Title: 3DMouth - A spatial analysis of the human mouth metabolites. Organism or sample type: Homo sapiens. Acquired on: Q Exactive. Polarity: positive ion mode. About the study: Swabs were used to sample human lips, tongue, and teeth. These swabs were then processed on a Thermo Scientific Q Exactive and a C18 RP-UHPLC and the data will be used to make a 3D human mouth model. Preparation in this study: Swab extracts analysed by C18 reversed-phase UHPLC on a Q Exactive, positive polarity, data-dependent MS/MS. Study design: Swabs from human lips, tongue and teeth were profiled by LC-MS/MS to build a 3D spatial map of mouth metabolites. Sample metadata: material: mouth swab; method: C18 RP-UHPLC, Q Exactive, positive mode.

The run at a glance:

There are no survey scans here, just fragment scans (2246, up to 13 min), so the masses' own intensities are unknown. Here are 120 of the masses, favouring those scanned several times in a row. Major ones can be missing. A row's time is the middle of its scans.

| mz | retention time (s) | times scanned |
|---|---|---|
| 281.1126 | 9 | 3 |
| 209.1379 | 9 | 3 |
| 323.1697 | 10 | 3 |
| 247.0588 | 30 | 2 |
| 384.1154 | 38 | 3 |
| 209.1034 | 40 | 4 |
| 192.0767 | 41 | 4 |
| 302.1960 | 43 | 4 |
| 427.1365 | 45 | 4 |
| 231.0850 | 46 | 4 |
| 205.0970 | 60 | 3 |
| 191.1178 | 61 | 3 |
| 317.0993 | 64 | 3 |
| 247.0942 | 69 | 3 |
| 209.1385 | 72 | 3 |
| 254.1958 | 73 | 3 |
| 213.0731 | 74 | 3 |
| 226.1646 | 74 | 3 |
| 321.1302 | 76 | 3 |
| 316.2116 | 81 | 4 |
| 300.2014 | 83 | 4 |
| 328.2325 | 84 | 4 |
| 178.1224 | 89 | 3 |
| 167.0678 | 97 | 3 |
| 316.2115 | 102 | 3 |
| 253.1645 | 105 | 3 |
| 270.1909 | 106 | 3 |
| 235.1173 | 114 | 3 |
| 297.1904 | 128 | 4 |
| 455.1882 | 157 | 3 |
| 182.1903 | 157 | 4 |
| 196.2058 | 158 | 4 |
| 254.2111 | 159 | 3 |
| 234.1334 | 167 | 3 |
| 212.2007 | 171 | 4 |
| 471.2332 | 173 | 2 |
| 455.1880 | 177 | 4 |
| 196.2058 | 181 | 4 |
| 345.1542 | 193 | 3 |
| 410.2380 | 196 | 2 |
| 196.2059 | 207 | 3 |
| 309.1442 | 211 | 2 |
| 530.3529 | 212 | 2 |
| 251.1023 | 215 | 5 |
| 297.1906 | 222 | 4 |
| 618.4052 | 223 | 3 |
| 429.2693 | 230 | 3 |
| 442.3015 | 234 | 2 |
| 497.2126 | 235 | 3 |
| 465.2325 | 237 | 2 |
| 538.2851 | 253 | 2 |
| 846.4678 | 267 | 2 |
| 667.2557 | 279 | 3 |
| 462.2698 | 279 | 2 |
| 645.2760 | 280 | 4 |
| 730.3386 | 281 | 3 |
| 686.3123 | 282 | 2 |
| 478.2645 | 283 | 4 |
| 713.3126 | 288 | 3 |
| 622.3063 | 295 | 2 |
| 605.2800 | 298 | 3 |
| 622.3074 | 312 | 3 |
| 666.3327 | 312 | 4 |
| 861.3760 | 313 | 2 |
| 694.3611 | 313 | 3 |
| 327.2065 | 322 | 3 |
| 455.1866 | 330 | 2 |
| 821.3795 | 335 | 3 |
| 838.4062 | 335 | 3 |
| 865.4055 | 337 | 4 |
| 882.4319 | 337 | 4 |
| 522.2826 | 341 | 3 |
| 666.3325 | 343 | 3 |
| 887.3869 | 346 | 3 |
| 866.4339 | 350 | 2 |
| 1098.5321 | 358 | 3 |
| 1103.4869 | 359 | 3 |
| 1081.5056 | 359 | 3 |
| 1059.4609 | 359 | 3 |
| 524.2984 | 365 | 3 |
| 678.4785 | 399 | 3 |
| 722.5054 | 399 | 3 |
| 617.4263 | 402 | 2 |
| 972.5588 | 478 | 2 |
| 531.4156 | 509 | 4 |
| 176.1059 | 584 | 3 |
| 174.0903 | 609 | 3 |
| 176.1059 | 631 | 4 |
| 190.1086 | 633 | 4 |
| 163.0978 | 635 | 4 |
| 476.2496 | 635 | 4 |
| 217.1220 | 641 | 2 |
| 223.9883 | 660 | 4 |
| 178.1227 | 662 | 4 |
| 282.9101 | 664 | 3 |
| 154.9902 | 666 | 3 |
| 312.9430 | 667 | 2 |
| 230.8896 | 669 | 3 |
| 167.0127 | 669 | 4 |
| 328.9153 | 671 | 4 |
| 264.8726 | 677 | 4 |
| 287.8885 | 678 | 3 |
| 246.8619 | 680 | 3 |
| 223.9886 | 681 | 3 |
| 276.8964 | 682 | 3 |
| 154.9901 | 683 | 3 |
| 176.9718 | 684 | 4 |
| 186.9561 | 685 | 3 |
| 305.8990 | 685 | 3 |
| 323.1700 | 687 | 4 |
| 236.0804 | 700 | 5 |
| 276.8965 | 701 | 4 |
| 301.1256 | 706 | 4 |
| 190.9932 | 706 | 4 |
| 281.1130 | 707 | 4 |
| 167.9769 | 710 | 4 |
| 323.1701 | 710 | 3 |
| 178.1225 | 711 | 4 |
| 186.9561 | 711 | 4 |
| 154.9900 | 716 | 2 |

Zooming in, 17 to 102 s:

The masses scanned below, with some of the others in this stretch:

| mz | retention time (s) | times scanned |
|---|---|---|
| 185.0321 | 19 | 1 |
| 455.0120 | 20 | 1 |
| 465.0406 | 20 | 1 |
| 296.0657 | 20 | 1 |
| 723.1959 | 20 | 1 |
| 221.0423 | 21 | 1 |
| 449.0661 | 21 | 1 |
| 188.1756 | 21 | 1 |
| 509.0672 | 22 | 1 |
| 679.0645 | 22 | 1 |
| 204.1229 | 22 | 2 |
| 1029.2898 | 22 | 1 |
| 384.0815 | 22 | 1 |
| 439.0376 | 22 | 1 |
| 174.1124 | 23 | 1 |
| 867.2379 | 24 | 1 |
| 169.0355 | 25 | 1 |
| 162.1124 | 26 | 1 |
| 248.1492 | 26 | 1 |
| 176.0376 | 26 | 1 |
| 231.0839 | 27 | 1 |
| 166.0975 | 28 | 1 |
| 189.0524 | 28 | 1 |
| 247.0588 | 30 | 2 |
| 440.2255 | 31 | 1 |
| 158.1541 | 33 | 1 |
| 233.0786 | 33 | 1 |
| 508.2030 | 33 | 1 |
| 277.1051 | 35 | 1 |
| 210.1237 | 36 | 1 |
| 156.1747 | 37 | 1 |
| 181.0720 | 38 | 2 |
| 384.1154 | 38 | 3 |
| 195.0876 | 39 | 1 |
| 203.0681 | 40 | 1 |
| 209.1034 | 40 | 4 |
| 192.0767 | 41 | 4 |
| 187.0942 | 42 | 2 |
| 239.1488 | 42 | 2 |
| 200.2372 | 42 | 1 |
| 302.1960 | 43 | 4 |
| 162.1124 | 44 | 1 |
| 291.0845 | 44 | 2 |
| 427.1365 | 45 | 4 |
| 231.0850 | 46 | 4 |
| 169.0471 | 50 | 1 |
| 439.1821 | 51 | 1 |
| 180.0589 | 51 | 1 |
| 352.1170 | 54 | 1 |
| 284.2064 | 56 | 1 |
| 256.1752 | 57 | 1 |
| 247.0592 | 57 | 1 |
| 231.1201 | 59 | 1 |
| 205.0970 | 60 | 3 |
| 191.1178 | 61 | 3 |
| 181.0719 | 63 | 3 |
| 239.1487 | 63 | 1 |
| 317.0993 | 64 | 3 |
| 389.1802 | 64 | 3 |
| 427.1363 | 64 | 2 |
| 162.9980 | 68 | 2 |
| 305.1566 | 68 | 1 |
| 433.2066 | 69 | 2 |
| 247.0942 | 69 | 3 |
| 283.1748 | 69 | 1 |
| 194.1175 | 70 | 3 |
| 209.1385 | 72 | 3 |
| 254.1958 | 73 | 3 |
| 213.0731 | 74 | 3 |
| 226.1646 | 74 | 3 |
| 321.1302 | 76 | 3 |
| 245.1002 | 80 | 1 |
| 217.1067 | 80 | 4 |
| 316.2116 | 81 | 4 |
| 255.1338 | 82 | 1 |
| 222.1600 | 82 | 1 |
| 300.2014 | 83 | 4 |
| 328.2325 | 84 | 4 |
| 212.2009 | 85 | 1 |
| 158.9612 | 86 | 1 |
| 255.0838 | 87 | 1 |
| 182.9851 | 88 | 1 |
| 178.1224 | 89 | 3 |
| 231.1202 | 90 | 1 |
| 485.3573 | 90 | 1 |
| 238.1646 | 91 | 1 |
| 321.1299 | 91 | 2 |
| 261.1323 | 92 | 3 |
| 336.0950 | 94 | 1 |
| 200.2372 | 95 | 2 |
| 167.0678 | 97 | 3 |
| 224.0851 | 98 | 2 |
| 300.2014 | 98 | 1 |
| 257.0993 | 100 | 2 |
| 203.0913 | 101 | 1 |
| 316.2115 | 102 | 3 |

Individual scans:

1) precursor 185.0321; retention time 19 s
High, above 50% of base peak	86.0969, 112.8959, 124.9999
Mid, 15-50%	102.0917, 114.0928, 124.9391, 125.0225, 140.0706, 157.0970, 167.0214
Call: Neutral losses: H2O to 167.0214.

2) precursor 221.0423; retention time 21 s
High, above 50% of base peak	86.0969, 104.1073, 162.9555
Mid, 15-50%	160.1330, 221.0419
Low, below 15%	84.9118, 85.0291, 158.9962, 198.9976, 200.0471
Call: Small ions: 85.0291 C4H5O2+.

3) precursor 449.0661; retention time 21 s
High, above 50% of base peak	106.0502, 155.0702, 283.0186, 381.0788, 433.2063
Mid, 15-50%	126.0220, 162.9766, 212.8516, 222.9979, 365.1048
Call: Small ions: 106.0502 C3H8NO3+.

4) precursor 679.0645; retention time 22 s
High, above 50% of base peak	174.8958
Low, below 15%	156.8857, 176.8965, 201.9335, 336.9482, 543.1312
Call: Reads as inorganic or metal-containing ion.

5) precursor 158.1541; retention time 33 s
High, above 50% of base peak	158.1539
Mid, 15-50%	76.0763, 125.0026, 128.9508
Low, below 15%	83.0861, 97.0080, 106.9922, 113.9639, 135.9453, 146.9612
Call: Assigned ions: 83.0861 C6H11+, 76.0763 C3H10NO+. Ion C9H20NO+, likely [M+H]+ of C9H19NO; structure open.

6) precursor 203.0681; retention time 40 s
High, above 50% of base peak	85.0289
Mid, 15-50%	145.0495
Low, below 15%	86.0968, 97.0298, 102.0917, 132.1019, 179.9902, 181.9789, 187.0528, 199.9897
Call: Ion C12H11O3+, likely [M+H]+ of C12H10O3; structure open.

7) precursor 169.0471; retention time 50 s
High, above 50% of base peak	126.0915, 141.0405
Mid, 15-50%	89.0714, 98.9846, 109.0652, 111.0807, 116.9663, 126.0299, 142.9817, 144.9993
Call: Best ion formula, uncertain: C6H10NaO4+. A better scan would help confirm this.

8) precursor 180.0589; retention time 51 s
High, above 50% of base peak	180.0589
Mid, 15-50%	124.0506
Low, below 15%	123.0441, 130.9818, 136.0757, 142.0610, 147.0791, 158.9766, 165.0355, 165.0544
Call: No confident match or formula.

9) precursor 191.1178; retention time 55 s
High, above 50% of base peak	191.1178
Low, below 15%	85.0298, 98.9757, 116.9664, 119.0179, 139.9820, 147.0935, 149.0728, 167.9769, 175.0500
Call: Best ion formula, uncertain: C11H15N2O+.

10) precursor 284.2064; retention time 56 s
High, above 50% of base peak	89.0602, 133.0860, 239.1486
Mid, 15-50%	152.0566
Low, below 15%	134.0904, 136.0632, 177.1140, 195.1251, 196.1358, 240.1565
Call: Fragments: 239.1486 C10H23O6+, 152.0566 C4H10NO5+, 89.0602 C4H9O2+. Best ion formula, uncertain: C12H30NO6+.

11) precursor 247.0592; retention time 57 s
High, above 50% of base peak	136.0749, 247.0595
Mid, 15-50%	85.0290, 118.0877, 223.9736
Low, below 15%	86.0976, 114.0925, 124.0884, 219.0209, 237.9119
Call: Best ion formula, uncertain: C9H12KN4O2+. This ion alone may not settle the call.

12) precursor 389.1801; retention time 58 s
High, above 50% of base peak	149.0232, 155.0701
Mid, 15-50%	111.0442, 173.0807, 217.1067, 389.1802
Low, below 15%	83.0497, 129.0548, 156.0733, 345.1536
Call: Fragments: 217.1067 C10H17O5+, 149.0232 C8H5O3+. [M+H]+ of C18H28O9; best candidate, uncertain: 1,4,7,14,17-pentaoxacyclotricosane-8,13,18,23-tetrone, O=C1CCCCC(=O)OCCOC(=O)CCCCC(=O)OCCOCCO1.
Structure candidates for C18H28O9 [M+H]+, most likely first:
0.65 1,4,7,14,17-pentaoxacyclotricosane-8,13,18,23-tetrone, O=C1CCCCC(=O)OCCOC(=O)CCCCC(=O)OCCOCCO1
0.35 other

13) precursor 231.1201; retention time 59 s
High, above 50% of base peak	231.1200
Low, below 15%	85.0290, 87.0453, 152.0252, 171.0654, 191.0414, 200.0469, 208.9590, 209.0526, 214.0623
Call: No annotation.

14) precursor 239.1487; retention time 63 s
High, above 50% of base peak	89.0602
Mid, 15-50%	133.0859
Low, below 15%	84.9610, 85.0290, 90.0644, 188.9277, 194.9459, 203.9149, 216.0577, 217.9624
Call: Assigned product ions: 89.0602 C4H9O2+, 85.0290 C4H5O2+. [M+H]+ of C10H22O6; best candidate, uncertain: pentaethylene glycol, OCCOCCOCCOCCOCCO. Likely class: Organooxygen compounds.
Structure candidates for C10H22O6 [M+H]+, most likely first:
0.52 pentaethylene glycol, OCCOCCOCCOCCOCCO
0.48 other

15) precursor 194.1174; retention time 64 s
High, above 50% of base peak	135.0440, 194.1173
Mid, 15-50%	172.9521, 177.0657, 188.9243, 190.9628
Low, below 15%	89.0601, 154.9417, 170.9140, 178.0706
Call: Ion formula C11H16NO2+; adduct and structure open.

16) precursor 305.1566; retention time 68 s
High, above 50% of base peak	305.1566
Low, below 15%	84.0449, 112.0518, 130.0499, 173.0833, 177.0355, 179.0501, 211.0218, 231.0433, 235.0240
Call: Best ion formula, uncertain: C12H26NaO7+. A better scan would help confirm this.

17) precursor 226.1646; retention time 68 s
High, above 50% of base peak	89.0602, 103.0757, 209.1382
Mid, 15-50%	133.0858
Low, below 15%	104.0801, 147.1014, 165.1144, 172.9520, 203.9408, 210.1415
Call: Fragment formulas: 209.1382 C9H21O5+, 147.1014 C7H15O3+, 103.0757 C5H11O2+, 89.0602 C4H9O2+. Likely COCCOCCOCCOCCO (C9H20O5, [M+NH4]+). Likely class: Organooxygen compounds.
Structure candidates for C9H20O5 [M+NH4]+, most likely first:
0.81 COCCOCCOCCOCCO
0.19 other

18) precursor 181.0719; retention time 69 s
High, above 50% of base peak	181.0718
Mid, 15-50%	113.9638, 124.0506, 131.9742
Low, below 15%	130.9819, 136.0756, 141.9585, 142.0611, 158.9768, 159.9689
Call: Assigned product ions: 142.0611 C5H8N3O2+, 124.0506 C5H6N3O+. Ion formula C7H9N4O2+; adduct and structure open.

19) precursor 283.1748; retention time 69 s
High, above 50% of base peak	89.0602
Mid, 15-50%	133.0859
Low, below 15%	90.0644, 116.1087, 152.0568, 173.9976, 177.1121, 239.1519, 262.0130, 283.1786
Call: Peaks explained: 177.1121 C8H17O4+, 89.0602 C4H9O2+. Likely Hexaethylene glycol, OCCOCCOCCOCCOCCOCCO (C12H26O7, [M+H]+). Likely class: Organooxygen compounds.
Structure candidates for C12H26O7 [M+H]+, most likely first:
0.81 Hexaethylene glycol, OCCOCCOCCOCCOCCOCCO
0.19 other

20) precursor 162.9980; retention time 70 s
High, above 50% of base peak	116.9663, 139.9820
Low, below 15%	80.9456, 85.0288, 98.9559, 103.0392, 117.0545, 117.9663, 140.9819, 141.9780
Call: Reads as inorganic or metal-containing ion.

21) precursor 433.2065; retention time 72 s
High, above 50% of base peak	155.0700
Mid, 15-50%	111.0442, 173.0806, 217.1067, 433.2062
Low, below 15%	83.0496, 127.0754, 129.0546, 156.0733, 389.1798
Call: Assigned ions: 217.1067 C10H17O5+, 111.0442 C6H7O2+. [M+H]+ of C20H32O10; best candidate, uncertain: 1,4,7,14,17,20-hexaoxacyclohexacosane-8,13,21,26-tetrone, O=C1CCCCC(=O)OCCOCCOC(=O)CCCCC(=O)OCCOCCO1. Likely class: Carboxylic acids and derivatives.
Structure candidates for C20H32O10 [M+H]+, most likely first:
0.67 1,4,7,14,17,20-hexaoxacyclohexacosane-8,13,21,26-tetrone, O=C1CCCCC(=O)OCCOCCOC(=O)CCCCC(=O)OCCOCCO1
0.33 other

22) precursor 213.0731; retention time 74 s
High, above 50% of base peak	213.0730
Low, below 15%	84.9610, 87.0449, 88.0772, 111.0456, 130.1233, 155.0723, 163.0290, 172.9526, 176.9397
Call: Best ion formula, uncertain: C8H14NaO5+. A better scan would help confirm this.

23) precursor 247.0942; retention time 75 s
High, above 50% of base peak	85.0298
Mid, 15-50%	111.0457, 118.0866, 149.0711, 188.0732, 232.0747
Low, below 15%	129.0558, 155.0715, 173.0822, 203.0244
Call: Appears at about the same time as scan 17, and the two masses fit one molecule, C9H20O5, as [M+NH4]+ there and [M+K]+ here. Without that clue: Small ions: 129.0558 C6H9O3+, 118.0866 C5H12NO2+.

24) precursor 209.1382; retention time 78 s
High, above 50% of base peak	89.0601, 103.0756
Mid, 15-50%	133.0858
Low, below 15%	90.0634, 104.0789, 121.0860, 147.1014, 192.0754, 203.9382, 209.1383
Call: Appears at about the same time as scan 17, and together they fit one molecule, C9H20O5, as [M+NH4]+ there and [M+H]+ here. Assigned product ions: 147.1014 C7H15O3+, 103.0756 C5H11O2+, 89.0601 C4H9O2+. Tentatively COCCOCCOCCOCCO or a related isomer (C9H20O5, [M+H]+). Likely class: Organooxygen compounds.
Structure candidates for C9H20O5 [M+H]+, most likely first:
0.49 COCCOCCOCCOCCO
0.51 other

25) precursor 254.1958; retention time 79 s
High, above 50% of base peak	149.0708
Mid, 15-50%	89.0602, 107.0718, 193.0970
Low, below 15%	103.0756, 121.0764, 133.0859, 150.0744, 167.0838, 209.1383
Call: Best ion formula, uncertain: C11H28NO5+. A better scan would help confirm this. Much of the strong signal is not assigned to this ion.

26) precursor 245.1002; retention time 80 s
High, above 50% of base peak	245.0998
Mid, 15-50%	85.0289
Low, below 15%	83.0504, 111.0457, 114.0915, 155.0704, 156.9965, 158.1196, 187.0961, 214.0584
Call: Candidate ion formulas, none certain: C10H14N4NaO2+ 0.11. Neutral losses: CH5N to 214.0584.

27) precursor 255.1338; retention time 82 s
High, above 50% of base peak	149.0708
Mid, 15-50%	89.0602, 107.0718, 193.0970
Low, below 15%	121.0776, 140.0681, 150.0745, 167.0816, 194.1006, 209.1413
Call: Fragments: 193.0970 C10H13N2O2+, 167.0816 C8H11N2O2+, 149.0708 C8H9N2O+, 89.0602 C4H9O2+. Tentatively Cc1ccc(NC(=O)OCCOCCO)cc1N or a related isomer (C12H18N2O4, [M+H]+). Likely class: Benzene and substituted derivatives.
Structure candidates for C12H18N2O4 [M+H]+, most likely first:
0.39 Cc1ccc(NC(=O)OCCOCCO)cc1N
0.21 Cc1ccc(N)cc1NC(=O)OCCOCCO
0.15 Cc1c(N)cccc1NC(=O)OCCOCCO
0.25 other

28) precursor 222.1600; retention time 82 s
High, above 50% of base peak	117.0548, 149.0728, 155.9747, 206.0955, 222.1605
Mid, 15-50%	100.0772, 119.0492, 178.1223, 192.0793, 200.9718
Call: Fragment formulas: 178.1223 C11H16NO+, 119.0492 C8H7O+. Ion C12H20N3O+, likely [M+H]+ of C12H19N3O; structure open. Much of the strong signal is not assigned to this ion.

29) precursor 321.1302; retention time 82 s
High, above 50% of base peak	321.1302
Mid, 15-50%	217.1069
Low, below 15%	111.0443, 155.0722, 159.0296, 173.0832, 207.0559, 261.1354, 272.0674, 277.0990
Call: Small ions: 111.0443 C6H7O2+.

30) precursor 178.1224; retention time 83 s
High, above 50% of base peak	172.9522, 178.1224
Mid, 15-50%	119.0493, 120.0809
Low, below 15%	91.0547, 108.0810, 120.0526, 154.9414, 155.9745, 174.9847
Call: Assigned ions: 120.0809 C8H10N+, 119.0493 C8H7O+, 108.0810 C7H10N+, 91.0547 C7H7+. Ion formula C11H16NO+; adduct and structure open.
Structure candidates for C11H16NO [M]+, most likely first:
0.27 trimethyl(phenacyl)azanium, C[N+](C)(C)CC(=O)c1ccccc1
0.73 other

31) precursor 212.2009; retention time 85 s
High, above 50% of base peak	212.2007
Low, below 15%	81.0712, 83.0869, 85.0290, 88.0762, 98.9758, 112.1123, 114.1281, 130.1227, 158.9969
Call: Fragment formulas: 130.1227 C7H16NO+, 114.1281 C7H16N+, 112.1123 C7H14N+, 88.0762 C4H10NO+. Ion C13H26NO+, likely [M+H]+ of C13H25NO; structure open.

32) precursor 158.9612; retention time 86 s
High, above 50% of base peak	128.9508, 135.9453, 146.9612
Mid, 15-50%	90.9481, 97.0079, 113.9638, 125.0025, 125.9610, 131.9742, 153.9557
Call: Reads as inorganic or metal-containing ion.

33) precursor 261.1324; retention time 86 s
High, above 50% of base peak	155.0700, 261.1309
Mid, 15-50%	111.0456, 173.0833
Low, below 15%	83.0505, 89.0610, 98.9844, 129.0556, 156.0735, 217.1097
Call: Likely magnesium adduct ion: MgC12H19N3O2+.

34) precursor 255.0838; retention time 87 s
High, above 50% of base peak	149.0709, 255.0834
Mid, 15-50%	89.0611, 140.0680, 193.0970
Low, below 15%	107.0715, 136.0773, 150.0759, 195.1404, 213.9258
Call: Best ion formula, uncertain: C10H16NaO6+. This ion alone may not settle the call. Much of the strong signal is not assigned to this ion.

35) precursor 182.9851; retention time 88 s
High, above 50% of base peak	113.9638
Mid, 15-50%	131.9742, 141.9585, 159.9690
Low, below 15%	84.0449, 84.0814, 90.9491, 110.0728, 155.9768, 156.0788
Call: Reads as inorganic or metal-containing ion.

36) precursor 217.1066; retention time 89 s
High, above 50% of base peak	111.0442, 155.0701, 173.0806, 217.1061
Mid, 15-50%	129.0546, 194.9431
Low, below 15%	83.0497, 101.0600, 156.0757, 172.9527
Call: Candidate ion formulas, none certain: C10H17O5+ 0.93. Top candidate: [M+H]+ of C10H16O5. If C10H17O5+: assigned ions: 129.0546 C6H9O3+, 111.0442 C6H7O2+.

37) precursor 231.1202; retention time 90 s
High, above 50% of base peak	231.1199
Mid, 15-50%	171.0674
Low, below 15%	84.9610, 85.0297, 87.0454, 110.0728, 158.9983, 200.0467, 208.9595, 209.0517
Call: Best ion formula, uncertain: C9H20NaO5+. A better scan would help confirm this.

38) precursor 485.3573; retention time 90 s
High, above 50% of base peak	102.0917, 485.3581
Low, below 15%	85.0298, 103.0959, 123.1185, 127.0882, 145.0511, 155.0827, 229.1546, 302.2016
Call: Ion C26H49N2O6+, likely [M+H]+ of C26H48N2O6; structure open. A better scan would help confirm this.
Structure candidates for C26H48N2O6 [M+H]+, most likely first:
0.40 CC1(C)CC(OC(=O)CCC(=O)OC2CC(C)(C)N(CCO)C(C)(C)C2)CC(C)(C)N1CCO
0.15 CC(O)N1C(C)(C)CC(OC(=O)CCC(=O)OC2CC(C)(C)N(C(C)O)C(C)(C)C2)CC1(C)C
0.12 CCON1C(C)(C)CC(OC(=O)CCC(=O)OC2CC(C)(C)N(OCC)C(C)(C)C2)CC1(C)C
0.04 CC1(C)CC(C(CC(=O)O)(C(=O)O)C2CC(C)(C)N(CCO)C(C)(C)C2)CC(C)(C)N1CCO
0.29 other

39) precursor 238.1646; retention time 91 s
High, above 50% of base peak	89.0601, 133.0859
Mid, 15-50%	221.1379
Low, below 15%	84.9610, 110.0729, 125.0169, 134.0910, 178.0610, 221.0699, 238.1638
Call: Fragment formulas: 221.1379 C10H21O5+, 89.0601 C4H9O2+. [M+NH4]+ of C10H20O5; best candidate, uncertain: 15-Crown-5, C1COCCOCCOCCOCCO1.
Structure candidates, most likely first:
0.59 15-Crown-5, C1COCCOCCOCCOCCO1 as [M+NH4]+
0.05 2-[2-[2-[2-(2-aminoethoxy)ethoxy]ethoxy]ethoxy]ethanol, NCCOCCOCCOCCOCCO as [M+H]+
0.36 other

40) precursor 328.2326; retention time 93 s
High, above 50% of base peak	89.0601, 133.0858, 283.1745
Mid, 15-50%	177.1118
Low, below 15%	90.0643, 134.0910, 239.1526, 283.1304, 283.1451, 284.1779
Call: Peaks explained: 283.1745 C12H27O7+, 177.1118 C8H17O4+, 89.0601 C4H9O2+. [M+NH4]+ of C14H30O7; best candidate, uncertain: CCOCCOCCOCCOCCOCCOCCO. Likely class: Organooxygen compounds.
Structure candidates for C14H30O7 [M+NH4]+, most likely first:
0.62 CCOCCOCCOCCOCCOCCOCCO
0.38 other

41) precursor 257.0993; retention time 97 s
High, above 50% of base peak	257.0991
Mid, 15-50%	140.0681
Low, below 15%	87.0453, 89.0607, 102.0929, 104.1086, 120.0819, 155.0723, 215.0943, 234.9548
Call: Ion formula C10H18NaO6+; adduct and structure open. This ion alone may not settle the call.

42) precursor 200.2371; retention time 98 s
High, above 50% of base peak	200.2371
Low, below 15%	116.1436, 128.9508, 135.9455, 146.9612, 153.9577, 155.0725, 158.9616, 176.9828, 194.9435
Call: Ion formula C13H30N+; adduct and structure open. A better scan would help confirm this.

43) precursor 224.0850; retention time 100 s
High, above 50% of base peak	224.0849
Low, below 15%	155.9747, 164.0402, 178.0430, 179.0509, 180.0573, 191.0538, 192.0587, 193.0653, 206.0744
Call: Likely calcium adduct ion: CaC8H21O2Cl+.

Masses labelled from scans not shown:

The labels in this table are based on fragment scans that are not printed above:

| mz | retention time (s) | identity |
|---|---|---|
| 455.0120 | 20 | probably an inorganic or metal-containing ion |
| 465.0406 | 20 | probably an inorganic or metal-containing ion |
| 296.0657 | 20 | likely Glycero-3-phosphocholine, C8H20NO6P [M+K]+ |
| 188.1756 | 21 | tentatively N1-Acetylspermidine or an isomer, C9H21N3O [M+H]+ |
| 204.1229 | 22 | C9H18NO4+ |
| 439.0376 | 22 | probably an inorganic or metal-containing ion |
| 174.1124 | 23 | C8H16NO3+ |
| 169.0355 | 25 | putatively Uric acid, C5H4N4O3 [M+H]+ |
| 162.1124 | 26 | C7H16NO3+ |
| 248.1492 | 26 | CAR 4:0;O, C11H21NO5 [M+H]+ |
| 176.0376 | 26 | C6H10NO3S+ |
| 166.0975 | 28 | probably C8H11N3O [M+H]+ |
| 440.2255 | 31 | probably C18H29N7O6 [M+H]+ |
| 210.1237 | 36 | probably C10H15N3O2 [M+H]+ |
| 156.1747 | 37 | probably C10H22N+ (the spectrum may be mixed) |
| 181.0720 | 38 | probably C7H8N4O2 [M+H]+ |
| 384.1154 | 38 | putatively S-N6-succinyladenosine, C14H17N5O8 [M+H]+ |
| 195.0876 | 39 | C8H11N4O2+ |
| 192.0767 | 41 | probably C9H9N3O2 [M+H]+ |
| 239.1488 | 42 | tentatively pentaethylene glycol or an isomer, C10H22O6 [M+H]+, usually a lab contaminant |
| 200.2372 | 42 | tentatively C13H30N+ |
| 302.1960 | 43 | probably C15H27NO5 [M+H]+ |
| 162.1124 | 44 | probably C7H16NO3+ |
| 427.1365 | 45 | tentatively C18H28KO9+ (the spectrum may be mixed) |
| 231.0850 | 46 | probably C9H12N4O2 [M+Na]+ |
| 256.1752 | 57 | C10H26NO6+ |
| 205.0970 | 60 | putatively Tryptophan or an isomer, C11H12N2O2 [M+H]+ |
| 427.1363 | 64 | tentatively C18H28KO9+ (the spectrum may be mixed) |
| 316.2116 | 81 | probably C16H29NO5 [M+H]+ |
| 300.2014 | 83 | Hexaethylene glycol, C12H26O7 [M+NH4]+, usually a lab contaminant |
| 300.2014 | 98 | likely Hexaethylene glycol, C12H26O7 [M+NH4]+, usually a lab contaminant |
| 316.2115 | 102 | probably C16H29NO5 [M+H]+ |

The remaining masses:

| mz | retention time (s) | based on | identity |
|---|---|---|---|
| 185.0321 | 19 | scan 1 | no label |
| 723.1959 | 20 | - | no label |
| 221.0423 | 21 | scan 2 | no label |
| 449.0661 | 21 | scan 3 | no label |
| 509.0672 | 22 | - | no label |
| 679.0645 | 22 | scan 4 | probably an inorganic or metal-containing ion |
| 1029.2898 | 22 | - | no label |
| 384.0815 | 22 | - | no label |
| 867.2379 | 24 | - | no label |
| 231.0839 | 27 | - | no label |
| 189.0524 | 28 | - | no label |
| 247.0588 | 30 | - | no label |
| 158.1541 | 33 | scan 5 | probably C9H19NO [M+H]+ |
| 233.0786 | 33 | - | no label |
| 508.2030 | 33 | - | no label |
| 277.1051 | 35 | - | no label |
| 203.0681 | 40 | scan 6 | probably C12H10O3 [M+H]+ |
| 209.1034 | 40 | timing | probably [M+NH4]+ of the molecule that gives 192.0767 (C9H9N3O2) |
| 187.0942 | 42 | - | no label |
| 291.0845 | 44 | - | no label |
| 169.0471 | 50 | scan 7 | tentatively C6H10NaO4+ |
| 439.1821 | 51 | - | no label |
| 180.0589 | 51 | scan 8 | no label |
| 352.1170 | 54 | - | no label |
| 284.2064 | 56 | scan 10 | tentatively C12H30NO6+ |
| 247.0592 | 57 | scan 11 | tentatively C9H12KN4O2+ |
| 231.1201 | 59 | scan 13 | no label |
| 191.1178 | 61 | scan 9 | tentatively C11H15N2O+ |
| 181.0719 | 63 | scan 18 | probably C7H9N4O2+ |
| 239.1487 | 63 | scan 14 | tentatively pentaethylene glycol, C10H22O6 [M+H]+, usually a lab contaminant |
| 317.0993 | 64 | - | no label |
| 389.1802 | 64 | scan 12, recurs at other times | tentatively 1,4,7,14,17-pentaoxacyclotricosane-8,13,18,23-tetrone, C18H28O9 [M+H]+, usually a lab contaminant (perhaps background, or a peak's tail) |
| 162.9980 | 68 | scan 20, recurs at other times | probably an inorganic or metal-containing ion (perhaps background, or a peak's tail) |
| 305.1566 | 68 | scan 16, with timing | probably [M+Na]+ of the molecule that gives 283.1748 (likely Hexaethylene glycol), usually a lab contaminant |
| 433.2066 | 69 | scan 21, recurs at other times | tentatively 1,4,7,14,17,20-hexaoxacyclohexacosane-8,13,21,26-tetrone, C20H32O10 [M+H]+, usually a lab contaminant (perhaps background, or a peak's tail) |
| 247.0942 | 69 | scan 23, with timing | probably [M+K]+ of the molecule that gives 226.1646 (likely COCCOCCOCCOCCO), usually a lab contaminant |
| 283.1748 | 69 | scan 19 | likely Hexaethylene glycol, C12H26O7 [M+H]+, usually a lab contaminant |
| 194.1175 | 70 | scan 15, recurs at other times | probably C11H16NO2+ (perhaps background, or a peak's tail) |
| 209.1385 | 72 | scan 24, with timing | probably [M+H]+ of the molecule that gives 226.1646 (likely COCCOCCOCCOCCO), usually a lab contaminant |
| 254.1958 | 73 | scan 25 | tentatively C11H28NO5+ (the spectrum may be mixed) |
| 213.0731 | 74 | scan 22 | tentatively C8H14NaO5+ |
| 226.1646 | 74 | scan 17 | likely COCCOCCOCCOCCO, C9H20O5 [M+NH4]+, usually a lab contaminant |
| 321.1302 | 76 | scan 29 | no label |
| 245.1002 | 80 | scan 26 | no label |
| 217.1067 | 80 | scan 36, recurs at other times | no label (perhaps background, or a peak's tail) |
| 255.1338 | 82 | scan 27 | tentatively Cc1ccc(NC(=O)OCCOCCO)cc1N or an isomer, C12H18N2O4 [M+H]+ |
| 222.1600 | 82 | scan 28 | probably C12H19N3O [M+H]+ (the spectrum may be mixed) |
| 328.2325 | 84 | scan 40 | tentatively CCOCCOCCOCCOCCOCCOCCO, C14H30O7 [M+NH4]+, usually a lab contaminant |
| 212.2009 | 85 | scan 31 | probably C13H25NO [M+H]+ |
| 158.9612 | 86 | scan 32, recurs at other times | probably an inorganic or metal-containing ion (perhaps background, or a peak's tail) |
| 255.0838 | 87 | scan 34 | tentatively C10H16NaO6+ (the spectrum may be mixed) |
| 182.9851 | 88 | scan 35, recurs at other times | probably an inorganic or metal-containing ion (perhaps background, or a peak's tail) |
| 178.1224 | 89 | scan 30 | C11H16NO+ |
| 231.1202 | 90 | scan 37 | tentatively C9H20NaO5+ |
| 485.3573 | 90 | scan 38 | probably C26H48N2O6 [M+H]+ |
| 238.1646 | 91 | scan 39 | tentatively 15-Crown-5, C10H20O5 [M+NH4]+, usually a lab contaminant |
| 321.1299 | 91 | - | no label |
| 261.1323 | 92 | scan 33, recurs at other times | probably a magnesium adduct ion (perhaps background, or a peak's tail) |
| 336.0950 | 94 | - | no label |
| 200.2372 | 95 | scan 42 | probably C13H30N+ |
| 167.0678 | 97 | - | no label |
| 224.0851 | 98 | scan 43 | probably a calcium adduct ion |
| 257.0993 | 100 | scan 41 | probably C10H18NaO6+ |
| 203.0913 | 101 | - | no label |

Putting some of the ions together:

- At 41 s, 2 masses probably come from one molecule, C9H9N3O2: 192.0767 [M+H]+ and 209.1034 [M+NH4]+.
- At 69 s, 2 masses probably come from one molecule, likely Hexaethylene glycol (C12H26O7), usually a lab contaminant: 283.1748 [M+H]+ and 305.1566 [M+Na]+.
- At 74 s, 3 masses probably come from one molecule, likely COCCOCCOCCOCCO (C9H20O5), usually a lab contaminant: 226.1646 [M+NH4]+, 209.1385 [M+H]+ and 247.0942 [M+K]+.